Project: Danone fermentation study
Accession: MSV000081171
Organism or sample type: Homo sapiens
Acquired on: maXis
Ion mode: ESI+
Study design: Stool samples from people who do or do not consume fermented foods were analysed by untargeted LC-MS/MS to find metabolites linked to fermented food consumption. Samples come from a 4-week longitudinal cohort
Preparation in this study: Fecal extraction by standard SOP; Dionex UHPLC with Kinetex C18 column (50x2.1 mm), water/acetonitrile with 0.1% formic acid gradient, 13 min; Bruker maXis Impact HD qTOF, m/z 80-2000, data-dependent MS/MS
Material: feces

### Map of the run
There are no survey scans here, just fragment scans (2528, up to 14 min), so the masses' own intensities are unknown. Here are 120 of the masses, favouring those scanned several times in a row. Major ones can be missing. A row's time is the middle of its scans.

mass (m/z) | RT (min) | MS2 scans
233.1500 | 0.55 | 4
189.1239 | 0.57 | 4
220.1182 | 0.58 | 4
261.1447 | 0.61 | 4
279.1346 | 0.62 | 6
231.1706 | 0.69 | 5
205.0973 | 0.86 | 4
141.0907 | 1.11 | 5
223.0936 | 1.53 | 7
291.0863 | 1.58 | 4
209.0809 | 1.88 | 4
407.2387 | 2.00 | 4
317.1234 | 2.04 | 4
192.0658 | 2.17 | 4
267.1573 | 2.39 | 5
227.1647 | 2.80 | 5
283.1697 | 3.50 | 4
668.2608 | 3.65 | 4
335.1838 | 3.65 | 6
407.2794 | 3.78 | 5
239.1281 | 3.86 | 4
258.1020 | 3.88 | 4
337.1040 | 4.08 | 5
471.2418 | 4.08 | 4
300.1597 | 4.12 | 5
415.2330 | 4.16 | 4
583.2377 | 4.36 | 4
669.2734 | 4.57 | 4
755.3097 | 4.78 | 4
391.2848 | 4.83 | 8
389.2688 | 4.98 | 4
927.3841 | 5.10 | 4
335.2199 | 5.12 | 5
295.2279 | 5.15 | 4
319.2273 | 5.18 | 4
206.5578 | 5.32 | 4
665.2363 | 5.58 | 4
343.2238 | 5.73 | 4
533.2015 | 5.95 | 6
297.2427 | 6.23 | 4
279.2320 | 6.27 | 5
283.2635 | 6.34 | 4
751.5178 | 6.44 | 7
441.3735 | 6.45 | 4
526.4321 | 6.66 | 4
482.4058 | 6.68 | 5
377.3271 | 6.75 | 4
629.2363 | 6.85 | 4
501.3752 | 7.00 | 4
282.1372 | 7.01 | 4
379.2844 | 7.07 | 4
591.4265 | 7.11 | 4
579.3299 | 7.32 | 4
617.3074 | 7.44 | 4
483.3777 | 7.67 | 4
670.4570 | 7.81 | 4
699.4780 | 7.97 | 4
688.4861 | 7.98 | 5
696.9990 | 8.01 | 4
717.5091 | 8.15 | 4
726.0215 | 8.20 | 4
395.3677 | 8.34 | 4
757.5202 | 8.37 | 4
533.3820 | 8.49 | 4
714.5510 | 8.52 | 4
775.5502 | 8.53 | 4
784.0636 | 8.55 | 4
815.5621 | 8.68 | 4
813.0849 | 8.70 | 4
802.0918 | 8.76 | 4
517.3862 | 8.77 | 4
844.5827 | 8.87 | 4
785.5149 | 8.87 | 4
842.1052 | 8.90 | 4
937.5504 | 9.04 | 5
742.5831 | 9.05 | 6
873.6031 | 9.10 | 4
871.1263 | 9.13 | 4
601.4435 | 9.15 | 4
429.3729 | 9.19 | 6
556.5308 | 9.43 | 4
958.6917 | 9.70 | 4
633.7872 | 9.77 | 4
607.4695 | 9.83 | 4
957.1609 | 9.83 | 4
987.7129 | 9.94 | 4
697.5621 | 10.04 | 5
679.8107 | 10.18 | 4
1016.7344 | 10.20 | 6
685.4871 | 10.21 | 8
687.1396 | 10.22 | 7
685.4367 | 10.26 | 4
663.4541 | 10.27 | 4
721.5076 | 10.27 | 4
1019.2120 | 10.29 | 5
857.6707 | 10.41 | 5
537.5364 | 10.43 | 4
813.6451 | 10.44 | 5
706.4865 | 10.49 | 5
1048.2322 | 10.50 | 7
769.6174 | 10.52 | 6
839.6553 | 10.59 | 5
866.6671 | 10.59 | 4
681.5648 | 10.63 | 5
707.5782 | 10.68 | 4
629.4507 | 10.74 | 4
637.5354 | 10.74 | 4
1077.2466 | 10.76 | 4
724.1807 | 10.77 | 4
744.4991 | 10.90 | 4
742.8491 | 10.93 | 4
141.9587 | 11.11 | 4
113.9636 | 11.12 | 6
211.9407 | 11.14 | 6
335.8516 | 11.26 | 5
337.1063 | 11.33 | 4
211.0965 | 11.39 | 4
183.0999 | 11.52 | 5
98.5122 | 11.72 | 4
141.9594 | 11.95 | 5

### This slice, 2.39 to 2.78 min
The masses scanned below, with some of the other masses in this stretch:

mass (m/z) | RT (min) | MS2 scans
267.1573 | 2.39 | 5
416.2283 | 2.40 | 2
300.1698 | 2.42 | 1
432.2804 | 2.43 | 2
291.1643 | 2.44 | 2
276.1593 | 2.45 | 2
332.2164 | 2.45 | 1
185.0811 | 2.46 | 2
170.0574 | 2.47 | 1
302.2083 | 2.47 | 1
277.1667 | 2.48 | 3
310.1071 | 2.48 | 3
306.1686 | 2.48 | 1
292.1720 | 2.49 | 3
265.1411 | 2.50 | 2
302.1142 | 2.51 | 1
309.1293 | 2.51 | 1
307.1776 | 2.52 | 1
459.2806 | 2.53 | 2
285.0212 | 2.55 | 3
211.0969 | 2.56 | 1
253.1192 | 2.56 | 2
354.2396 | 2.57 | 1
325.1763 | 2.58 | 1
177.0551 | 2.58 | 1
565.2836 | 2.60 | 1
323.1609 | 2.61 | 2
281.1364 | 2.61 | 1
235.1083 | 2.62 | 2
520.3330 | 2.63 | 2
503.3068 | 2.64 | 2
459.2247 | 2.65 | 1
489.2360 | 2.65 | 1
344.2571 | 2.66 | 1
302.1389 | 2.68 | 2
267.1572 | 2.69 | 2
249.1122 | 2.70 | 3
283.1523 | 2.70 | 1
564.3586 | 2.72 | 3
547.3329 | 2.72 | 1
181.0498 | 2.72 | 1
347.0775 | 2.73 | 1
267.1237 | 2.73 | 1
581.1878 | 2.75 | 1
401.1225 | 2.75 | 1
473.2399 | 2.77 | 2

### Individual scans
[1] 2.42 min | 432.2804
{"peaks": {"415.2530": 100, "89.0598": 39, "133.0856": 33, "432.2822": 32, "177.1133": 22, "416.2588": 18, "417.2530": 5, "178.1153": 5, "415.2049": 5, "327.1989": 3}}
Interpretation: Tentatively Nonaethylene glycol, OCCOCCOCCOCCOCCOCCOCCOCCOCCO (C18H38O10, [M+NH4]+). Another ion of the same compound would help confirm this. (p = 0.56).
Assigned peaks: 89.0598 C4H9O2+; 133.0856 C6H13O3+; 415.2530 C18H39O10+ (NH3 lost); 432.2822 precursor

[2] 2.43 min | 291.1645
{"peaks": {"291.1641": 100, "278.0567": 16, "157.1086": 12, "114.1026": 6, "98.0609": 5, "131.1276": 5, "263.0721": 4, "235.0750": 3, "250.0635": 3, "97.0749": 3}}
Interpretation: Fragments with one fitting formula: 114.1026 C5H12N3+. Formula: undetermined. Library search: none.

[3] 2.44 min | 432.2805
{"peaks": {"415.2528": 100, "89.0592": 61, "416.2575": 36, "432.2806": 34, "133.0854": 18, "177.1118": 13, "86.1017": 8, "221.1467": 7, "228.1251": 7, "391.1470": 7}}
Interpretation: Tentatively Nonaethylene glycol, OCCOCCOCCOCCOCCOCCOCCOCCOCCO (C18H38O10, [M+NH4]+). Another ion of the same compound would help confirm this. (p = 0.56).
Assigned peaks: 89.0592 C4H9O2+; 133.0854 C6H13O3+; 177.1118 C8H17O4+; 415.2528 C18H39O10+ (NH3 lost); 432.2806 precursor

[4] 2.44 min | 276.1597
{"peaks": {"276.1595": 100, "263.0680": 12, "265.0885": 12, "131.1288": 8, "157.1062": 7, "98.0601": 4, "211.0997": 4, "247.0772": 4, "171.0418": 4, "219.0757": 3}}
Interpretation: Fragments with one fitting formula: 131.1288 C5H15N4+, 98.0601 C5H8NO+. Formula: undetermined. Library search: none.

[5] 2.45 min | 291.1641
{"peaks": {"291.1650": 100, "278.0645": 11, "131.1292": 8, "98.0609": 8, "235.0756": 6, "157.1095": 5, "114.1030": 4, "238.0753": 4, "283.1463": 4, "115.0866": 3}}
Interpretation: Fragments with one fitting formula: 131.1292 C5H15N4+. Formula: undetermined. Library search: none.

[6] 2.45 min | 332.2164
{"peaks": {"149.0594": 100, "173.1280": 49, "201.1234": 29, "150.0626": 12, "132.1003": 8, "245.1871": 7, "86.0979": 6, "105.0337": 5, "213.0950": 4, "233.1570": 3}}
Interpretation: Ion C15H30N3O5+, likely [M+H]+ of C15H29N3O5; structure open. (p = 0.93).
Chance of each structure for C15H29N3O5 [M+H]+: Ser-Leu-Leu, CC(C)CC(NC(=O)C(CC(C)C)NC(=O)C(N)CO)C(=O)O (0.15); Ser-Ile-Leu, CCC(C)C(NC(=O)C(N)CO)C(=O)NC(CC(C)C)C(=O)O (0.05); Ser-Leu-Ile, CCC(C)C(NC(=O)C(CC(C)C)NC(=O)C(N)CO)C(=O)O (0.04); Ser-Ile-Ile, CCC(C)C(NC(=O)C(NC(=O)C(N)CO)C(C)CC)C(=O)O (0.04); something else (0.72)
Assigned peaks: 105.0337 C7H5O+; 149.0594 C9H9O2+; 173.1280 C8H17N2O2+; 201.1234 C9H17N2O3+; 245.1871 C12H25N2O3+ (C3H5NO2 lost)

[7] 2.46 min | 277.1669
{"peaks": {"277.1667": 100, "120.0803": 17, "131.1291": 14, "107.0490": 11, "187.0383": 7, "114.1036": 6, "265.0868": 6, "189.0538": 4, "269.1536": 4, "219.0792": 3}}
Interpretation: Fragments with one fitting formula: 131.1291 C5H15N4+, 120.0803 C8H10N+. Possible markers: 120.0803 (phenylalanine immonium). Formula: undetermined. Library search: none.

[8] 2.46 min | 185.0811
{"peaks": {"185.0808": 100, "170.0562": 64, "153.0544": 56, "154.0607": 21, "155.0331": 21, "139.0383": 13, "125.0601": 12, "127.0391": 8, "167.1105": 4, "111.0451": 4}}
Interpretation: Ion C9H13O4+, likely [M+H]+ of C9H12O4; structure open. (p = 0.82). Likely class: Phenols.
Chance of each structure for C9H12O4 [M+H]+: ubiquinol-0, COc1c(O)cc(C)c(O)c1OC (0.14); 2,4,5-trimethoxyphenol, COc1cc(OC)c(OC)cc1O (0.09); 3,4,5-Trimethoxyphenol, COc1cc(O)cc(OC)c1OC (0.06); 2,3,4-trimethoxyphenol, COc1ccc(O)c(OC)c1OC (0.04); 1,2-dimethoxy-3-methylperoxybenzene, COOc1cccc(OC)c1OC (0.04); something else (0.63)
Assigned peaks: 125.0601 C7H9O2+ (C2H4O2 lost); 127.0391 C6H7O3+ (C3H6O lost); 139.0383 C7H7O3+ (C2H6O lost); 153.0544 C8H9O3+ (CH4O lost); 155.0331 C7H7O4+ (C2H6 lost); 185.0808 precursor

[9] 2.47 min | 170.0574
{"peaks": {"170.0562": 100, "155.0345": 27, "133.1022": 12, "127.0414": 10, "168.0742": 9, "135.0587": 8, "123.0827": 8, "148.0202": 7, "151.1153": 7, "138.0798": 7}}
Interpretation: Fragments with one fitting formula: 155.0345 C7H7O4+. Formula: undetermined. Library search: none.

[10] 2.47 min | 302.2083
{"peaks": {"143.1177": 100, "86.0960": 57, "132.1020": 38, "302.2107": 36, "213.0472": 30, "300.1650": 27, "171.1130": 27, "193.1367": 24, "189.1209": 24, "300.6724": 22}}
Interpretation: Tentative composition C14H28N3O4+. Some main peaks are unassigned, so the spectrum may be mixed.

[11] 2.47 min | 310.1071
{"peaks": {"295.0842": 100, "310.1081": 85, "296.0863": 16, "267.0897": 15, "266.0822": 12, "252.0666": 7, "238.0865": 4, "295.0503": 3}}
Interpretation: Ion C18H16NO4+, likely [M+H]+ of C18H15NO4; structure open. (p = 0.96).
Assigned peaks: 238.0865 C15H12NO2+ (C3H4O2 lost); 252.0666 C15H10NO3+ (C3H6O lost); 266.0822 C16H12NO3+ (C2H4O lost); 267.0897 C16H13NO3+•; 295.0842 C17H13NO4+•; 310.1081 precursor

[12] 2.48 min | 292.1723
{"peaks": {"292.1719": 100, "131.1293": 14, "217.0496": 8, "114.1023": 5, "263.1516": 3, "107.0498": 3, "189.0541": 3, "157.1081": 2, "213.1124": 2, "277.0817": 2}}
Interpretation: Fragments with one fitting formula: 157.1081 C6H13N4O+, 131.1293 C5H15N4+, 114.1023 C5H12N3+, 107.0498 C7H7O+. Formula: undetermined. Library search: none.

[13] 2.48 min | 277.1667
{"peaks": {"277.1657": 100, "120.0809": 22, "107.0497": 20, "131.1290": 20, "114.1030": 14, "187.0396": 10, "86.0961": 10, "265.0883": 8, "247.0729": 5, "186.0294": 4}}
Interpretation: Fragments with one fitting formula: 131.1290 C5H15N4+, 120.0809 C8H10N+, 86.0961 C5H12N+. Possible markers: 120.0809 (phenylalanine immonium), 86.0961 (leucine or isoleucine immonium). Formula: undetermined. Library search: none.

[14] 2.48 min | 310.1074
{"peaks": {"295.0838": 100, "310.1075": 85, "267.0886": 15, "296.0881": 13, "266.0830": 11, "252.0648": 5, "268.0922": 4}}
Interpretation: Tentative composition C18H16NO4+. A better scan would help confirm this. (p = 0.78).
Assigned peaks: 252.0648 C15H10NO3+ (C3H6O lost); 267.0886 C16H13NO3+•; 295.0838 C17H13NO4+•; 310.1075 precursor

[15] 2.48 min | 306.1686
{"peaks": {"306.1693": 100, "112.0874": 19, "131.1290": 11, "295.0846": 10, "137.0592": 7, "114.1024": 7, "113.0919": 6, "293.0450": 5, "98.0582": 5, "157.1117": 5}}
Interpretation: Fragments with one fitting formula: 131.1290 C5H15N4+, 114.1024 C5H12N3+. Formula: undetermined. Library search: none.

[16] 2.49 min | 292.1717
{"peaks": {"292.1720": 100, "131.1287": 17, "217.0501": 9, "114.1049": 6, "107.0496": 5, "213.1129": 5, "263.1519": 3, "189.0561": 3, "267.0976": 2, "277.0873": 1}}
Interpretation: Fragments with one fitting formula: 131.1287 C5H15N4+, 107.0496 C7H7O+. Formula: undetermined. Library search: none.

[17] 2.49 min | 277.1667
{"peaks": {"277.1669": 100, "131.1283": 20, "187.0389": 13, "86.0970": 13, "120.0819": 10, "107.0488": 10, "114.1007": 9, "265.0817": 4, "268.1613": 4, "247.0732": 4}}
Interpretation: Fragments with one fitting formula: 131.1283 C5H15N4+, 86.0970 C5H12N+. Possible markers: 86.0970 (leucine or isoleucine immonium). Formula: undetermined. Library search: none.

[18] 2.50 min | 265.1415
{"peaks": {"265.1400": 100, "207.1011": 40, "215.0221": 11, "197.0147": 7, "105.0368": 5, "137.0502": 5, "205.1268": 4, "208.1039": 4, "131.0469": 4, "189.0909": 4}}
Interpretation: Tentative composition C13H22NaO4+. A better scan would help confirm this.

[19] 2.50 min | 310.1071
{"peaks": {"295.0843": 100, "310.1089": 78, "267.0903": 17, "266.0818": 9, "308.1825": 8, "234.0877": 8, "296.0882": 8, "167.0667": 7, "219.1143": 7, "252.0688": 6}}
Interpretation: Tentative composition C18H16NO4+. (p = 0.80).
Chance of each structure for C18H15NO4 [M+H]+: Lunamarine, COc1ccc2c(=O)cc(-c3ccc4c(c3)OCO4)n(C)c2c1 (0.08); Aristolactam BIII, COc1ccc2cc3c4c(cc(OC)c(OC)c4c2c1)C(O)=N3 (0.03); something else (0.89)
Assigned peaks: 266.0818 C16H12NO3+ (C2H4O lost); 267.0903 C16H13NO3+•; 295.0843 C17H13NO4+•; 310.1089 precursor

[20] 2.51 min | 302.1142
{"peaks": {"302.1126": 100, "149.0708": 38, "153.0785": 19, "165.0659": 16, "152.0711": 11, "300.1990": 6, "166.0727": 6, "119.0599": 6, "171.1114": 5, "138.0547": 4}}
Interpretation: Ion C15H16N3O4+, likely [M+H]+ of C15H15N3O4; structure open. (p = 0.77).
Chance of each structure for C15H15N3O4 [M+H]+: Cc1ncc(CO)c(C=NNc2ccc(C(=O)O)cc2)c1O (0.53); Cc1ncc(CO)c(C=NN=Cc2ccc(O)c(O)c2)c1O (0.08); something else (0.39)
Assigned peaks: 119.0599 C7H7N2+; 138.0547 C7H8NO2+; 149.0708 C8H9N2O+; 152.0711 C8H10NO2+; 153.0785 C8H11NO2+•; 165.0659 C8H9N2O2+; 166.0727 C8H10N2O2+•; 302.1126 precursor

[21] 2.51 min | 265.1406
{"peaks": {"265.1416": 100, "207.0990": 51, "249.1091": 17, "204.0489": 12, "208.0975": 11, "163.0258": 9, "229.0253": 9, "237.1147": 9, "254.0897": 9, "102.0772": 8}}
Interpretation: Tentative composition C13H22NaO4+. A better scan would help confirm this.

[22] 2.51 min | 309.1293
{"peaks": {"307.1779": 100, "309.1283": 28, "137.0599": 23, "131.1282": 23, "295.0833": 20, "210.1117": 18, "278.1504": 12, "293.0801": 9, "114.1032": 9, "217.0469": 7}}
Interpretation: Tentative composition C14H22NaO6+. A better scan would help confirm this.

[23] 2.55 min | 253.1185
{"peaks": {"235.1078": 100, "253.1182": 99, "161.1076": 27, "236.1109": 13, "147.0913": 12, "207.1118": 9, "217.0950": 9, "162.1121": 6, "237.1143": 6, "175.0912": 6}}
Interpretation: Tentatively 3-ethyl-2,5-pyrazinedipropanoic acid, CCc1nc(CCC(=O)O)cnc1CCC(=O)O or a related isomer (C12H16N2O4, [M+H]+). (p = 0.52). Likely class: Diazines.
Chance of each structure for C12H16N2O4 [M+H]+: 3-ethyl-2,5-pyrazinedipropanoic acid, CCc1nc(CCC(=O)O)cnc1CCC(=O)O (0.43); Cc1nc(CCC(=O)O)c(C)nc1CCC(=O)O (0.11); O=C(O)CCCc1cnc(CCCC(=O)O)cn1 (in silico) (0.03); something else (0.43)
Assigned peaks: 147.0913 C9H11N2+; 161.1076 C10H13N2+ (C2H4O4 lost); 207.1118 C11H15N2O2+ (CH2O2 lost); 235.1078 C12H15N2O3+ (H2O lost); 253.1182 precursor

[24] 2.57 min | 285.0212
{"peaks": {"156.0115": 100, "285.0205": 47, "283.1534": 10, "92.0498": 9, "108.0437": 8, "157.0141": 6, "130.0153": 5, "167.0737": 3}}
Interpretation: [M+H]+ of C10H9ClN4O2S, probably Sulfachloropyridazine, Nc1ccc(S(=O)(=O)Nc2ccc(Cl)nn2)cc1. (p = 0.74). Likely class: Benzene and substituted derivatives. A better scan would help confirm this.
Chance of each structure for C10H9ClN4O2S [M+H]+: Sulfachloropyridazine, Nc1ccc(S(=O)(=O)Nc2ccc(Cl)nn2)cc1 (0.74); Sulfaclozine, Nc1ccc(S(=O)(=O)Nc2cncc(Cl)n2)cc1 (0.14); something else (0.12)
Assigned peaks: 92.0498 C6H6N+ (piece *c1ccc(N)cc1); 108.0437 C6H6NO+; 156.0115 C6H6NO2S+ (piece *S(=O)(=O)c1ccc(N)cc1); 285.0205 precursor

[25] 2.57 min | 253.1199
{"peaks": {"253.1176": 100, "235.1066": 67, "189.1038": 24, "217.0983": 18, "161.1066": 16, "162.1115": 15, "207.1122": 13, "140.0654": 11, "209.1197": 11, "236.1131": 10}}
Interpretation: Tentative composition C12H17N2O4+. Another ion of the same compound would help confirm this.

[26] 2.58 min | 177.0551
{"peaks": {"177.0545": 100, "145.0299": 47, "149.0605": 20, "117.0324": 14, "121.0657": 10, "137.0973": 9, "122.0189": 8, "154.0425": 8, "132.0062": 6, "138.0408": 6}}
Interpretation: Ion C10H9O3+, likely [M+H]+ of C10H8O3; structure open.

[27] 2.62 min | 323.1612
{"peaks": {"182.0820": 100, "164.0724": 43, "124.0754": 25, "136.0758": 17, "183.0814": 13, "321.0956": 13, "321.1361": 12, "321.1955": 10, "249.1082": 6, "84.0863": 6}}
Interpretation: Ion C16H23N2O5+, likely [M+H]+ of C16H22N2O5; structure open. A better scan would help confirm this. (p = 0.70).
Assigned peaks: 124.0754 C7H10NO+; 136.0758 C8H10NO+; 182.0820 C9H12NO3+; 183.0814 C13H11O+

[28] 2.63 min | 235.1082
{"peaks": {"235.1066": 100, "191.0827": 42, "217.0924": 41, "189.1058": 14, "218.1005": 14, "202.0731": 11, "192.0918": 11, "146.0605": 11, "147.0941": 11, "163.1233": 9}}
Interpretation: Tentative composition C12H15N2O3+.

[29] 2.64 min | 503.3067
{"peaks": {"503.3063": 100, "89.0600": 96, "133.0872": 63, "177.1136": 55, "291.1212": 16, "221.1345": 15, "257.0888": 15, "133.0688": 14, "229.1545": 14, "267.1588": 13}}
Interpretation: [M+H]+ of C22H46O12, probably undecaethylene glycol, OCCOCCOCCOCCOCCOCCOCCOCCOCCOCCOCCO.

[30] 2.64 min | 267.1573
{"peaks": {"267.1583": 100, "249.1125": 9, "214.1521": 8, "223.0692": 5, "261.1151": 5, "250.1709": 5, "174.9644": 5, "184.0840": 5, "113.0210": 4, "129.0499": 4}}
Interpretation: Tentative composition C13H24NaO4+. A better scan would help confirm this.

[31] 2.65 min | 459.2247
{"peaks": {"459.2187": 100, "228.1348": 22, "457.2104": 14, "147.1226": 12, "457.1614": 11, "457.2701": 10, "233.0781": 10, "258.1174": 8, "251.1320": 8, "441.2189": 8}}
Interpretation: Formula: undetermined. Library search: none.

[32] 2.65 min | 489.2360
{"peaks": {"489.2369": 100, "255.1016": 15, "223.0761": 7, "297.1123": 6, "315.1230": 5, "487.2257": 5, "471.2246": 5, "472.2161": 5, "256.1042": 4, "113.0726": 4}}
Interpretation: Mass differences fit H2O to 471.2246. Formula: undetermined. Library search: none.

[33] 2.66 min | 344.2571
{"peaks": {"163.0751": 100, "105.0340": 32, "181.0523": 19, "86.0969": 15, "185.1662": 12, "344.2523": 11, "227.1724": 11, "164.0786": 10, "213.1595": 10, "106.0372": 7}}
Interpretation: Fragments with one fitting formula: 86.0969 C5H12N+. Possible markers: 86.0969 (leucine or isoleucine immonium). Formula candidates: C22H34NO2+ 0.27. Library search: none.

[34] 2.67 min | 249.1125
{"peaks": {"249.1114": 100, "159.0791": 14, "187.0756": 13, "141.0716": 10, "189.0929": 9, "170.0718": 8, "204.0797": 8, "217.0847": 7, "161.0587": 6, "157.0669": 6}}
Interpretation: The ion is C14H17O4+. A better scan would help confirm this.

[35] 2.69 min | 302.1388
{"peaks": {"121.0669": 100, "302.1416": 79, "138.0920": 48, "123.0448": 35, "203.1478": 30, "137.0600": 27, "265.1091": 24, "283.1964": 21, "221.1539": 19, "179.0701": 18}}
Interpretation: Fragments with one fitting formula: 138.0920 C8H12NO+, 123.0448 C7H7O2+. Formula: undetermined. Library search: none.

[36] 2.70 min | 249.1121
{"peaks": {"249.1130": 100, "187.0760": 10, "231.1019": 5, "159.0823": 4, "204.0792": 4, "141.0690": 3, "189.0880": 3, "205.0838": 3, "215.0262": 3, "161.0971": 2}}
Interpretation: The ion is C14H17O4+. A better scan would help confirm this.

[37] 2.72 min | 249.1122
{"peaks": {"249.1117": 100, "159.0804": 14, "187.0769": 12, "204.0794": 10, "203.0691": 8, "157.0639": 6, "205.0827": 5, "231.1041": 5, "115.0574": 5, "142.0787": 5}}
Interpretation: The ion is C14H17O4+. A better scan would help confirm this.

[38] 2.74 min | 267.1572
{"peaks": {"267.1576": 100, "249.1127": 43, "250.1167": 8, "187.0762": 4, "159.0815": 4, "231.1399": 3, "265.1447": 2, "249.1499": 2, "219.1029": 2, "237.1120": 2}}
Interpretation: Tentative composition C13H24NaO4+. The call may need more than this one scan.

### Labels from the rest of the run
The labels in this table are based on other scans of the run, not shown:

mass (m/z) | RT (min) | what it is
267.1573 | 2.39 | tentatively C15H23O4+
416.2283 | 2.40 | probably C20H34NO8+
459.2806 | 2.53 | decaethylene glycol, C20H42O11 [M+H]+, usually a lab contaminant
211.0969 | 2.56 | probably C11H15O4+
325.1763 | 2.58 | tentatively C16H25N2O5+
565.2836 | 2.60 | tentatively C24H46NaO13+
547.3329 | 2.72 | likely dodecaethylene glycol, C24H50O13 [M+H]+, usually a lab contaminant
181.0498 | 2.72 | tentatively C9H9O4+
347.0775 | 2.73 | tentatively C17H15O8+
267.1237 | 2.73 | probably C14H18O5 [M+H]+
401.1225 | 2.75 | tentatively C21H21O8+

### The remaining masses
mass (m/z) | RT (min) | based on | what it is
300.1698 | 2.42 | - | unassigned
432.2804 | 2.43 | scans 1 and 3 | tentatively Nonaethylene glycol, C18H38O10 [M+NH4]+, usually a lab contaminant
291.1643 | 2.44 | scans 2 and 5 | unassigned
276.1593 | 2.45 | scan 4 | unassigned
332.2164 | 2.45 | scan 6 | probably C15H29N3O5 [M+H]+
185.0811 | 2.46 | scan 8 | probably C9H12O4 [M+H]+
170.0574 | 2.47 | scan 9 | unassigned
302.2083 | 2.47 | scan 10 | tentatively C14H28N3O4+ (the spectrum may be mixed)
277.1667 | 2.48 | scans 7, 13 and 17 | unassigned
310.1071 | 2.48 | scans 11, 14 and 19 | probably C18H15NO4 [M+H]+
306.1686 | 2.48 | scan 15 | unassigned
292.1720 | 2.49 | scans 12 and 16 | unassigned
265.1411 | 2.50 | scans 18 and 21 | tentatively C13H22NaO4+
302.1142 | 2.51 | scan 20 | probably C15H15N3O4 [M+H]+
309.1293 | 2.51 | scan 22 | tentatively C14H22NaO6+
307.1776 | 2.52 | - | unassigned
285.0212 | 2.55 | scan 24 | likely Sulfachloropyridazine, C10H9ClN4O2S [M+H]+, often an added standard
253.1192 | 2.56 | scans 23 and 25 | tentatively 3-ethyl-2,5-pyrazinedipropanoic acid or an isomer, C12H16N2O4 [M+H]+
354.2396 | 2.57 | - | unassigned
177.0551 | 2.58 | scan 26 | probably C10H8O3 [M+H]+
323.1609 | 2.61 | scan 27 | probably C16H22N2O5 [M+H]+
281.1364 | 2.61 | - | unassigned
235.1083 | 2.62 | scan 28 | tentatively C12H15N2O3+
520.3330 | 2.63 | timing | probably [M+NH4]+ of the molecule that gives 503.3068 (likely undecaethylene glycol), usually a lab contaminant
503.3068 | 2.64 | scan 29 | likely undecaethylene glycol, C22H46O12 [M+H]+, usually a lab contaminant
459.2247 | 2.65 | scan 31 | unassigned
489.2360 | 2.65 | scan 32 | unassigned
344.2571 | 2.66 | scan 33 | unassigned
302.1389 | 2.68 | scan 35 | unassigned
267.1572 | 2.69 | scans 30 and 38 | tentatively C13H24NaO4+
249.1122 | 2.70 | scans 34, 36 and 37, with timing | probably [M+H-H2O]+ of the molecule that gives 267.1237 (C14H18O5)
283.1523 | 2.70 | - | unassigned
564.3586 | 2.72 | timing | probably [M+NH4]+ of the molecule that gives 547.3329 (likely dodecaethylene glycol), usually a lab contaminant
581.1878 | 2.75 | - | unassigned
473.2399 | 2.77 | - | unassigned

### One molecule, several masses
- At 2.64 min, 2 masses probably come from one molecule, likely undecaethylene glycol (C22H46O12), usually a lab contaminant: 503.3068 [M+H]+ and 520.3330 [M+NH4]+.
- At 2.72 min, 2 masses probably come from one molecule, likely dodecaethylene glycol (C24H50O13), usually a lab contaminant: 547.3329 [M+H]+ and 564.3586 [M+NH4]+.
- At 2.73 min, 2 masses probably come from one molecule, C14H18O5: 267.1237 [M+H]+ and 249.1122 [M+H-H2O]+.